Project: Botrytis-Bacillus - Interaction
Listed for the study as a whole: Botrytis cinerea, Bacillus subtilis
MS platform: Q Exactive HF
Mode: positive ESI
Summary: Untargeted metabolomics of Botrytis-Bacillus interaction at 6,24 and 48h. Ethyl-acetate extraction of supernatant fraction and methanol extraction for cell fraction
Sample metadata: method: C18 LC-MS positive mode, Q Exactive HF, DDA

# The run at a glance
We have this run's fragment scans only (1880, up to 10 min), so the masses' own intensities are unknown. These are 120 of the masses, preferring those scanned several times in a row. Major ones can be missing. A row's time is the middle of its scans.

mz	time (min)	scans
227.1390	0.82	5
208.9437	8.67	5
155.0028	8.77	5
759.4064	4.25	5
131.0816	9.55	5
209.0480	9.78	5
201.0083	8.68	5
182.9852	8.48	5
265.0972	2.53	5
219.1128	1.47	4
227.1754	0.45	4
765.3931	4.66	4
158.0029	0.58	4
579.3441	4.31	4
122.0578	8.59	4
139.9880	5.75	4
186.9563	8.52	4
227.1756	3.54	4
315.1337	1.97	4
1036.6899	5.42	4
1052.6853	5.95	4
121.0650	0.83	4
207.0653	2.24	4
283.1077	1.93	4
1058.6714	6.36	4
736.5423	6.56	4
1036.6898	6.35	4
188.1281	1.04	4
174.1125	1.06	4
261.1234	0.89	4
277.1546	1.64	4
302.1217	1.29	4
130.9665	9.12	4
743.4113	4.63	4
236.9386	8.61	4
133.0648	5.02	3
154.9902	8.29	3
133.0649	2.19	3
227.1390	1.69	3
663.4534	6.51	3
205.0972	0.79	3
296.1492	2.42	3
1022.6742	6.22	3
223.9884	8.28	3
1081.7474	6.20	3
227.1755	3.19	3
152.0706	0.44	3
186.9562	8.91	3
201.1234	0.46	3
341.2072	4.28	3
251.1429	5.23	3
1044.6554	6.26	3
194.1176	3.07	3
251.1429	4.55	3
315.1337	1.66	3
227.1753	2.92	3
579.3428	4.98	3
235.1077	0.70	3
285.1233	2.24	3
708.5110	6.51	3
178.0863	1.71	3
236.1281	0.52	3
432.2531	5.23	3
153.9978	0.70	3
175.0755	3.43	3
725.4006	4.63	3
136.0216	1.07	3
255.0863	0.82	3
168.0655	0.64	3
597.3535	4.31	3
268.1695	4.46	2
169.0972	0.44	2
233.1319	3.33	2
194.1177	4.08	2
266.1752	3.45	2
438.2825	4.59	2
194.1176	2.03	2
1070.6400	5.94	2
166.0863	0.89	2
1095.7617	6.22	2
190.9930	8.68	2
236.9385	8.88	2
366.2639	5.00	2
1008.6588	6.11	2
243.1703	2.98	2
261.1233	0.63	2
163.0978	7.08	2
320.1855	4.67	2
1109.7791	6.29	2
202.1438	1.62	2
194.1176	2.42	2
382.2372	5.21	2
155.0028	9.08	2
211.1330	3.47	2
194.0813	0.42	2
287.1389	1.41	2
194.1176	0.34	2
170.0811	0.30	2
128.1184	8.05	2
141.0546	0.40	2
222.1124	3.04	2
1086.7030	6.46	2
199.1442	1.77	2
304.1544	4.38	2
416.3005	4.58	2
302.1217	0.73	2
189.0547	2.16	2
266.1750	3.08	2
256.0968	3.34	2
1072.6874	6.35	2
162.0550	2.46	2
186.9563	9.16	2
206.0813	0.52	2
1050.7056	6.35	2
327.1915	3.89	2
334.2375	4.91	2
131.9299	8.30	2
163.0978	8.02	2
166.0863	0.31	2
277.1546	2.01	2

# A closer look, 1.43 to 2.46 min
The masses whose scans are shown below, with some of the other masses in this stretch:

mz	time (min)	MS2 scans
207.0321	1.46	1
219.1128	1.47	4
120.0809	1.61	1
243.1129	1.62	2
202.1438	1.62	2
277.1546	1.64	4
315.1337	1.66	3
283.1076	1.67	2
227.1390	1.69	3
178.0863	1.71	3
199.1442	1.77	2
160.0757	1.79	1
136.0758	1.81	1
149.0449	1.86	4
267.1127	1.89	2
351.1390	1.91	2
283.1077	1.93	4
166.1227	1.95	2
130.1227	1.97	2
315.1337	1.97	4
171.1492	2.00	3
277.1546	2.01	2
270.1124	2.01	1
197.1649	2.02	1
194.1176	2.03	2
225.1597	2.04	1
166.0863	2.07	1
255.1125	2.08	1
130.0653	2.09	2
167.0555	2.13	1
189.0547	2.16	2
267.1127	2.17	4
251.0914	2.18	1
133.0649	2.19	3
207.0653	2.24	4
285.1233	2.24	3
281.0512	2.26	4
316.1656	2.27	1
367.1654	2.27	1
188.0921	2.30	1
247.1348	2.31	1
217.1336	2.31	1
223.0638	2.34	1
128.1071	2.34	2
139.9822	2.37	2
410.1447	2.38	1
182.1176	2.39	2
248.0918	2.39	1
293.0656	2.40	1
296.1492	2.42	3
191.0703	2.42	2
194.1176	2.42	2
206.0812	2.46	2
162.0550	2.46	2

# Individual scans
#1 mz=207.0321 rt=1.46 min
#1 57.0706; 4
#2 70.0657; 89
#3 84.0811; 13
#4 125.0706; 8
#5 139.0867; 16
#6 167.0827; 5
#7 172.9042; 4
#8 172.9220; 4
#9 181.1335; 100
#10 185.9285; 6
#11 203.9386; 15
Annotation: Not annotated.

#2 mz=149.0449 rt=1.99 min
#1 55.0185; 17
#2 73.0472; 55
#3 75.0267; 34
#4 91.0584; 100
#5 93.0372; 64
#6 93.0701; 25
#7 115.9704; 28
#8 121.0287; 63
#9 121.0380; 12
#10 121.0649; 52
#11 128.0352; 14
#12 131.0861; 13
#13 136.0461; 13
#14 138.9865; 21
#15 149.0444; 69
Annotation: Unassigned.

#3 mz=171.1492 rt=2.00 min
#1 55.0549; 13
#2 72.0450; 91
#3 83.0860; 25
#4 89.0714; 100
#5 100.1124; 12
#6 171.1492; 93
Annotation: C9H19N2O+; most likely C9H18N2O as [M+H]+. No structure assigned.
Possible structures for C9H18N2O [M+H]+ (probability): 28% 3-Cyclohexyl-1,1-dimethylurea, CN(C)C(=O)NC1CCCCC1; 72% other
Assigned peaks: 55.0549 C4H7+; 72.0450 C3H6NO+ (C6H13N lost); 83.0860 C6H11+ (C3H8N2O lost); 89.0714 C3H9N2O+ (C6H10 lost); 100.1124 C6H14N+ (C3H5NO lost); 171.1492 C9H19N2O+ (precursor)

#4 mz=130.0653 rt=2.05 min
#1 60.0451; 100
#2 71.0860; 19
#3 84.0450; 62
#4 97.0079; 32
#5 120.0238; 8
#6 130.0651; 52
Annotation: Best ion formula, uncertain: C9H8N+. This scan alone may not settle the call. Much of the strong signal is not assigned to this ion.

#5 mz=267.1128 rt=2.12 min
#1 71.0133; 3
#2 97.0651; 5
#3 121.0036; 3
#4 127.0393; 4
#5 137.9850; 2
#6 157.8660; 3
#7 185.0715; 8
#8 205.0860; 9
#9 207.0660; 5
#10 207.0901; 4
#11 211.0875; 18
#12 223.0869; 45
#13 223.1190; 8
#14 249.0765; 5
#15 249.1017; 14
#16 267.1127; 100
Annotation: C16H15N2O2+; most likely C16H14N2O2 as [M+H]+. No structure assigned.
Possible structures for C16H14N2O2 [M+H]+ (probability): 7% CC(=O)CCC(=O)c1nccc2c1[nH]c1ccccc12 (in silico); 7% O=CCCCC(=O)c1nccc2c1[nH]c1ccccc12 (in silico); 86% other
Assigned peaks: 71.0133 C3H3O2+; 97.0651 C6H9O+; 185.0715 C11H9N2O+ (C5H6O lost); 211.0875 C13H11N2O+ (C3H4O lost); 223.0869 C14H11N2O+ (C2H4O lost); 267.1127 C16H15N2O2+ (precursor)

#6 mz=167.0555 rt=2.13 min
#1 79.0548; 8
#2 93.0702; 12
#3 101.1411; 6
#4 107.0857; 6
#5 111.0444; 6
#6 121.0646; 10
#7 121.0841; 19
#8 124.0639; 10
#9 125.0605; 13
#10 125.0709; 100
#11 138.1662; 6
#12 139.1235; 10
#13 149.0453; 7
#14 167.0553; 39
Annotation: Best ion formula, uncertain: C5H11O6+. Possibly formed in the source.

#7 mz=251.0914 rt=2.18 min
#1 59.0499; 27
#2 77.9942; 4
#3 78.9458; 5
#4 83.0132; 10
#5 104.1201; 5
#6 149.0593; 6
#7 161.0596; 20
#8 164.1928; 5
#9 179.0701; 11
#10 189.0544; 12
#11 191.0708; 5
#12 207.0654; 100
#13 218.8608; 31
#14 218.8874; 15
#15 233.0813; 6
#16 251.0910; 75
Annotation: C13H15O5+; most likely C13H14O5 as [M+H]+. No structure assigned.
Assigned peaks: 59.0499 C3H7O+; 83.0132 C4H3O2+; 149.0593 C9H9O2+; 161.0596 C10H9O2+ (C3H6O3 lost); 179.0701 C10H11O3+ (C3H4O2 lost); 189.0544 C11H9O3+ (C2H6O2 lost); 191.0708 C11H11O3+ (C2H4O2 lost); 207.0654 C11H11O4+ (C2H4O lost); 233.0813 C13H13O4+ (H2O lost); 251.0910 C13H15O5+ (precursor)

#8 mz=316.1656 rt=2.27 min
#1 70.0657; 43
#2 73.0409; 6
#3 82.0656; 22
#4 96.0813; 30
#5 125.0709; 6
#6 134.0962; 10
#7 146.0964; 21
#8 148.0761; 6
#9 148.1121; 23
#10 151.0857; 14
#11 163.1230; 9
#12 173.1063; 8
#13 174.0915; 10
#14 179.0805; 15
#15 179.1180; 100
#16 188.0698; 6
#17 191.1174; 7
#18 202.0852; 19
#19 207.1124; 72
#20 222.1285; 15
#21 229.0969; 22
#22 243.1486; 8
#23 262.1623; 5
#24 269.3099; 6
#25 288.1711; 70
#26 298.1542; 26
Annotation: C17H22N3O3+; most likely C17H21N3O3 as [M+H]+. No structure assigned.
Assigned peaks: 70.0657 C4H8N+; 82.0656 C5H8N+; 96.0813 C6H10N+; 125.0709 C6H9N2O+; 134.0962 C9H12N+; 146.0964 C10H12N+; 148.0761 C9H10NO+; 148.1121 C10H14N+; 163.1230 C10H15N2+; 174.0915 C11H12NO+; 179.1180 C10H15N2O+; 191.1174 C11H15N2O+; 207.1124 C11H15N2O2+; 222.1285 C16H16N+ (CH6N2O3 lost); 229.0969 C13H13N2O2+ (C4H9NO lost); 288.1711 C16H22N3O2+ (CO lost)

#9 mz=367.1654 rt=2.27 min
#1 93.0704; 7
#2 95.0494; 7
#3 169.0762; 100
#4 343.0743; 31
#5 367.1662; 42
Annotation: Best ion formula, uncertain: C21H23N2O4+.
Assigned peaks: 93.0704 C7H9+; 95.0494 C6H7O+; 169.0762 C11H9N2+; 367.1662 C21H23N2O4+ (precursor)

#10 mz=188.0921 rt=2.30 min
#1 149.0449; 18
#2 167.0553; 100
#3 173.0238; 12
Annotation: Reads as siloxane background ion.

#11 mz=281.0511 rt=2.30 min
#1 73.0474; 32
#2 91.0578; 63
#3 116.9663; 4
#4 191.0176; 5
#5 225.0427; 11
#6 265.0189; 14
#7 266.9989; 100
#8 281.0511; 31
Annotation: Reads as siloxane background ion.

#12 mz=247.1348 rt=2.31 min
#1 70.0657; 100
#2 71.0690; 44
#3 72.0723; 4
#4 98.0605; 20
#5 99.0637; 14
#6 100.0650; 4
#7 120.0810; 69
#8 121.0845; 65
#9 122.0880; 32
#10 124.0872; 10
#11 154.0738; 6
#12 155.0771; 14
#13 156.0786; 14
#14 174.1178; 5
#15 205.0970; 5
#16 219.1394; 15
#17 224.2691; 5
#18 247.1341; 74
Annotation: Precursor loses CO to 219.1394. Fragments with one fitting formula: 124.0872 C6H10N3+.

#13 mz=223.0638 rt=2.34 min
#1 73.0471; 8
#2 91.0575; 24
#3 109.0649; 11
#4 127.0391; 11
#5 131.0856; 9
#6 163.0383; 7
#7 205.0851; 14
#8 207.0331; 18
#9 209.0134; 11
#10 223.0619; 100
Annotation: Reads as siloxane background ion. This scan alone may not settle the call.

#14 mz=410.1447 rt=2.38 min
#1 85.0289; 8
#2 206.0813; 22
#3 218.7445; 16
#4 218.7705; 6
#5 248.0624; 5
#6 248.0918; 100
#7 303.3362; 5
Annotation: C19H24NO9+; most likely C19H23NO9 as [M+H]+. No structure assigned.
Assigned peaks: 85.0289 C4H5O2+; 206.0813 C11H12NO3+; 248.0918 C13H14NO4+

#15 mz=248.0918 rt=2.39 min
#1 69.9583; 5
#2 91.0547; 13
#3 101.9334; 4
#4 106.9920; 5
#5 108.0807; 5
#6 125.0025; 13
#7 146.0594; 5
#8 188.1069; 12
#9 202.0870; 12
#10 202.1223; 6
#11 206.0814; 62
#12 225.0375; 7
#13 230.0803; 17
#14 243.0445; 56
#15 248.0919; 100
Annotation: Best ion formula, uncertain: C13H14NO4+.
Assigned peaks: 91.0547 C7H7+; 108.0807 C7H10N+; 146.0594 C9H8NO+; 202.0870 C12H12NO2+ (CH2O2 lost); 206.0814 C11H12NO3+ (C2H2O lost); 248.0919 C13H14NO4+ (precursor)

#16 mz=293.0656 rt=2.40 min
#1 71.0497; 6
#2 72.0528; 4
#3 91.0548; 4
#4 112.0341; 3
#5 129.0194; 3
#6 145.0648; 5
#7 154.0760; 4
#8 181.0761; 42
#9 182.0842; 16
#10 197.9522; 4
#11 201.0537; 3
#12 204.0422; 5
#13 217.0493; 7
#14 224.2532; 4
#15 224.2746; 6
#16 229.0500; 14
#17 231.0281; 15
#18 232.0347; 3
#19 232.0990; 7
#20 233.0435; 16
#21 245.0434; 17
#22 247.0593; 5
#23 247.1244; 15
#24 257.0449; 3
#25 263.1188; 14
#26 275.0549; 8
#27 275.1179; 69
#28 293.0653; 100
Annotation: Best ion formula, uncertain: C14H13O7+. This scan alone may not settle the call.

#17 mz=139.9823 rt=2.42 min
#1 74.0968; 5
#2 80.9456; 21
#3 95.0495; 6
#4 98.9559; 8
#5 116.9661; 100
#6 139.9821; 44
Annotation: Reads as inorganic or metal-containing ion.

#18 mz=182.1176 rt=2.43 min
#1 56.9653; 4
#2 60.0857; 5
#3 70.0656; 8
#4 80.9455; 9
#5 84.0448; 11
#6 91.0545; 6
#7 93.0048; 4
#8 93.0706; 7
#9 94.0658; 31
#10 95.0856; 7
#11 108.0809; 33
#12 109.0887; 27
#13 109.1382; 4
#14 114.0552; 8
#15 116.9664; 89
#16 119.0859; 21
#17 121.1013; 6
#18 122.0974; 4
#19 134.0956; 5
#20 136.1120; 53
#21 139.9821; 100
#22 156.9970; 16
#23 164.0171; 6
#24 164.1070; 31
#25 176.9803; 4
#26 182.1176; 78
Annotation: Ion formula C10H16NO2+; adduct and structure open.
Assigned peaks: 70.0656 C4H8N+; 84.0448 C4H6NO+ (C6H10O lost); 91.0545 C7H7+ (C3H9NO2 lost); 93.0706 C7H9+ (C3H7NO2 lost); 94.0658 C6H8N+ (C4H8O2 lost); 95.0856 C7H11+ (C3H5NO2 lost); 108.0809 C7H10N+ (C3H6O2 lost); 114.0552 C5H8NO2+ (C5H8 lost); 119.0859 C9H11+ (CH5NO2 lost); 121.1013 C9H13+ (CH3NO2 lost); 122.0974 C8H12N+ (C2H4O2 lost); 136.1120 C9H14N+ (CH2O2 lost); 164.1070 C10H14NO+ (H2O lost); 182.1176 C10H16NO2+ (precursor)

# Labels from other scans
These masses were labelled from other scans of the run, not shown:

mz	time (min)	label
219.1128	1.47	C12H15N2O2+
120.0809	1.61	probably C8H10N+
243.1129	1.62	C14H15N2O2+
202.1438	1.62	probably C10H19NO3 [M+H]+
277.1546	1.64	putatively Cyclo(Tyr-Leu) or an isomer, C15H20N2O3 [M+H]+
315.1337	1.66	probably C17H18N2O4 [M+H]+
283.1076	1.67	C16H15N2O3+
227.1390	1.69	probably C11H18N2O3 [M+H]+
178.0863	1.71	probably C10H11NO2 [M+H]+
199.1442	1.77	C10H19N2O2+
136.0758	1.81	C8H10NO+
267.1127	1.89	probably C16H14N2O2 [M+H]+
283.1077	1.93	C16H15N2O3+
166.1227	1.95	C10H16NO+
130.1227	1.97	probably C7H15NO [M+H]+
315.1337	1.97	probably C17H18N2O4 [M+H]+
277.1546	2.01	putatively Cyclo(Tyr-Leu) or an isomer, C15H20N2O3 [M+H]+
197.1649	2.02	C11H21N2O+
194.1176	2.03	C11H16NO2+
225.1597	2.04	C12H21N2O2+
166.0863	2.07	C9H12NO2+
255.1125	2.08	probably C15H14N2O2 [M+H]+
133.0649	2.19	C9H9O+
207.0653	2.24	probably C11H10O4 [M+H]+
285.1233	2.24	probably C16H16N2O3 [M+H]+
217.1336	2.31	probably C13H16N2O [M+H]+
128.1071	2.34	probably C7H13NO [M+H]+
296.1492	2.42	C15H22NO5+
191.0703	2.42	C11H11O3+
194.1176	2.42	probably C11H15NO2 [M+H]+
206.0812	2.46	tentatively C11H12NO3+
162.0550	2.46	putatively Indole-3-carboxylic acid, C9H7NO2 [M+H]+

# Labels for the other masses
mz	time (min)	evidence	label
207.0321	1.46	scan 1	not assigned
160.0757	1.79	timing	probably [M+H-H2O]+ of the molecule that gives 178.0863 (C10H11NO2)
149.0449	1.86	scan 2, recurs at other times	not assigned (perhaps background, or a peak's tail)
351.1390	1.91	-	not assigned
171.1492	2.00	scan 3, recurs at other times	probably C9H18N2O [M+H]+ (perhaps background, or a peak's tail)
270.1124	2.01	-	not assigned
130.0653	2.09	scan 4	tentatively C9H8N+ (the spectrum may be mixed)
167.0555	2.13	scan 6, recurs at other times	tentatively C5H11O6+ (perhaps background, or a peak's tail)
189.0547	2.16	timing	probably [M+H-H2O]+ of the molecule that gives 207.0653 (C11H10O4)
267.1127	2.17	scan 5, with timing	probably [M+H-H2O]+ of the molecule that gives 285.1233 (C16H16N2O3)
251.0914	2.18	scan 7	probably C13H14O5 [M+H]+
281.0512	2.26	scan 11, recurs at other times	probably a siloxane background ion (perhaps background, or a peak's tail)
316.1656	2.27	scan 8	probably C17H21N3O3 [M+H]+
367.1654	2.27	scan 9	tentatively C21H23N2O4+
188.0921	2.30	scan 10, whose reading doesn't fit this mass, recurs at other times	not assigned (perhaps background, or a peak's tail)
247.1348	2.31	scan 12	not assigned
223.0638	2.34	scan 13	probably a siloxane background ion
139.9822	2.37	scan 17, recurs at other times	probably an inorganic or metal-containing ion (perhaps background, or a peak's tail)
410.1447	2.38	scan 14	probably C19H23NO9 [M+H]+
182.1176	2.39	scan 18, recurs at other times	C10H16NO2+ (perhaps background, or a peak's tail)
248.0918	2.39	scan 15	tentatively C13H14NO4+
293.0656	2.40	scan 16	tentatively C14H13O7+

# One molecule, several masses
- At 1.71 min, 2 masses probably come from one molecule, C10H11NO2: 178.0863 [M+H]+ and 160.0757 [M+H-H2O]+.
- At 2.24 min, 2 masses probably come from one molecule, C11H10O4: 207.0653 [M+H]+ and 189.0547 [M+H-H2O]+.
- At 2.24 min, 2 masses probably come from one molecule, C16H16N2O3: 285.1233 [M+H]+ and 267.1127 [M+H-H2O]+.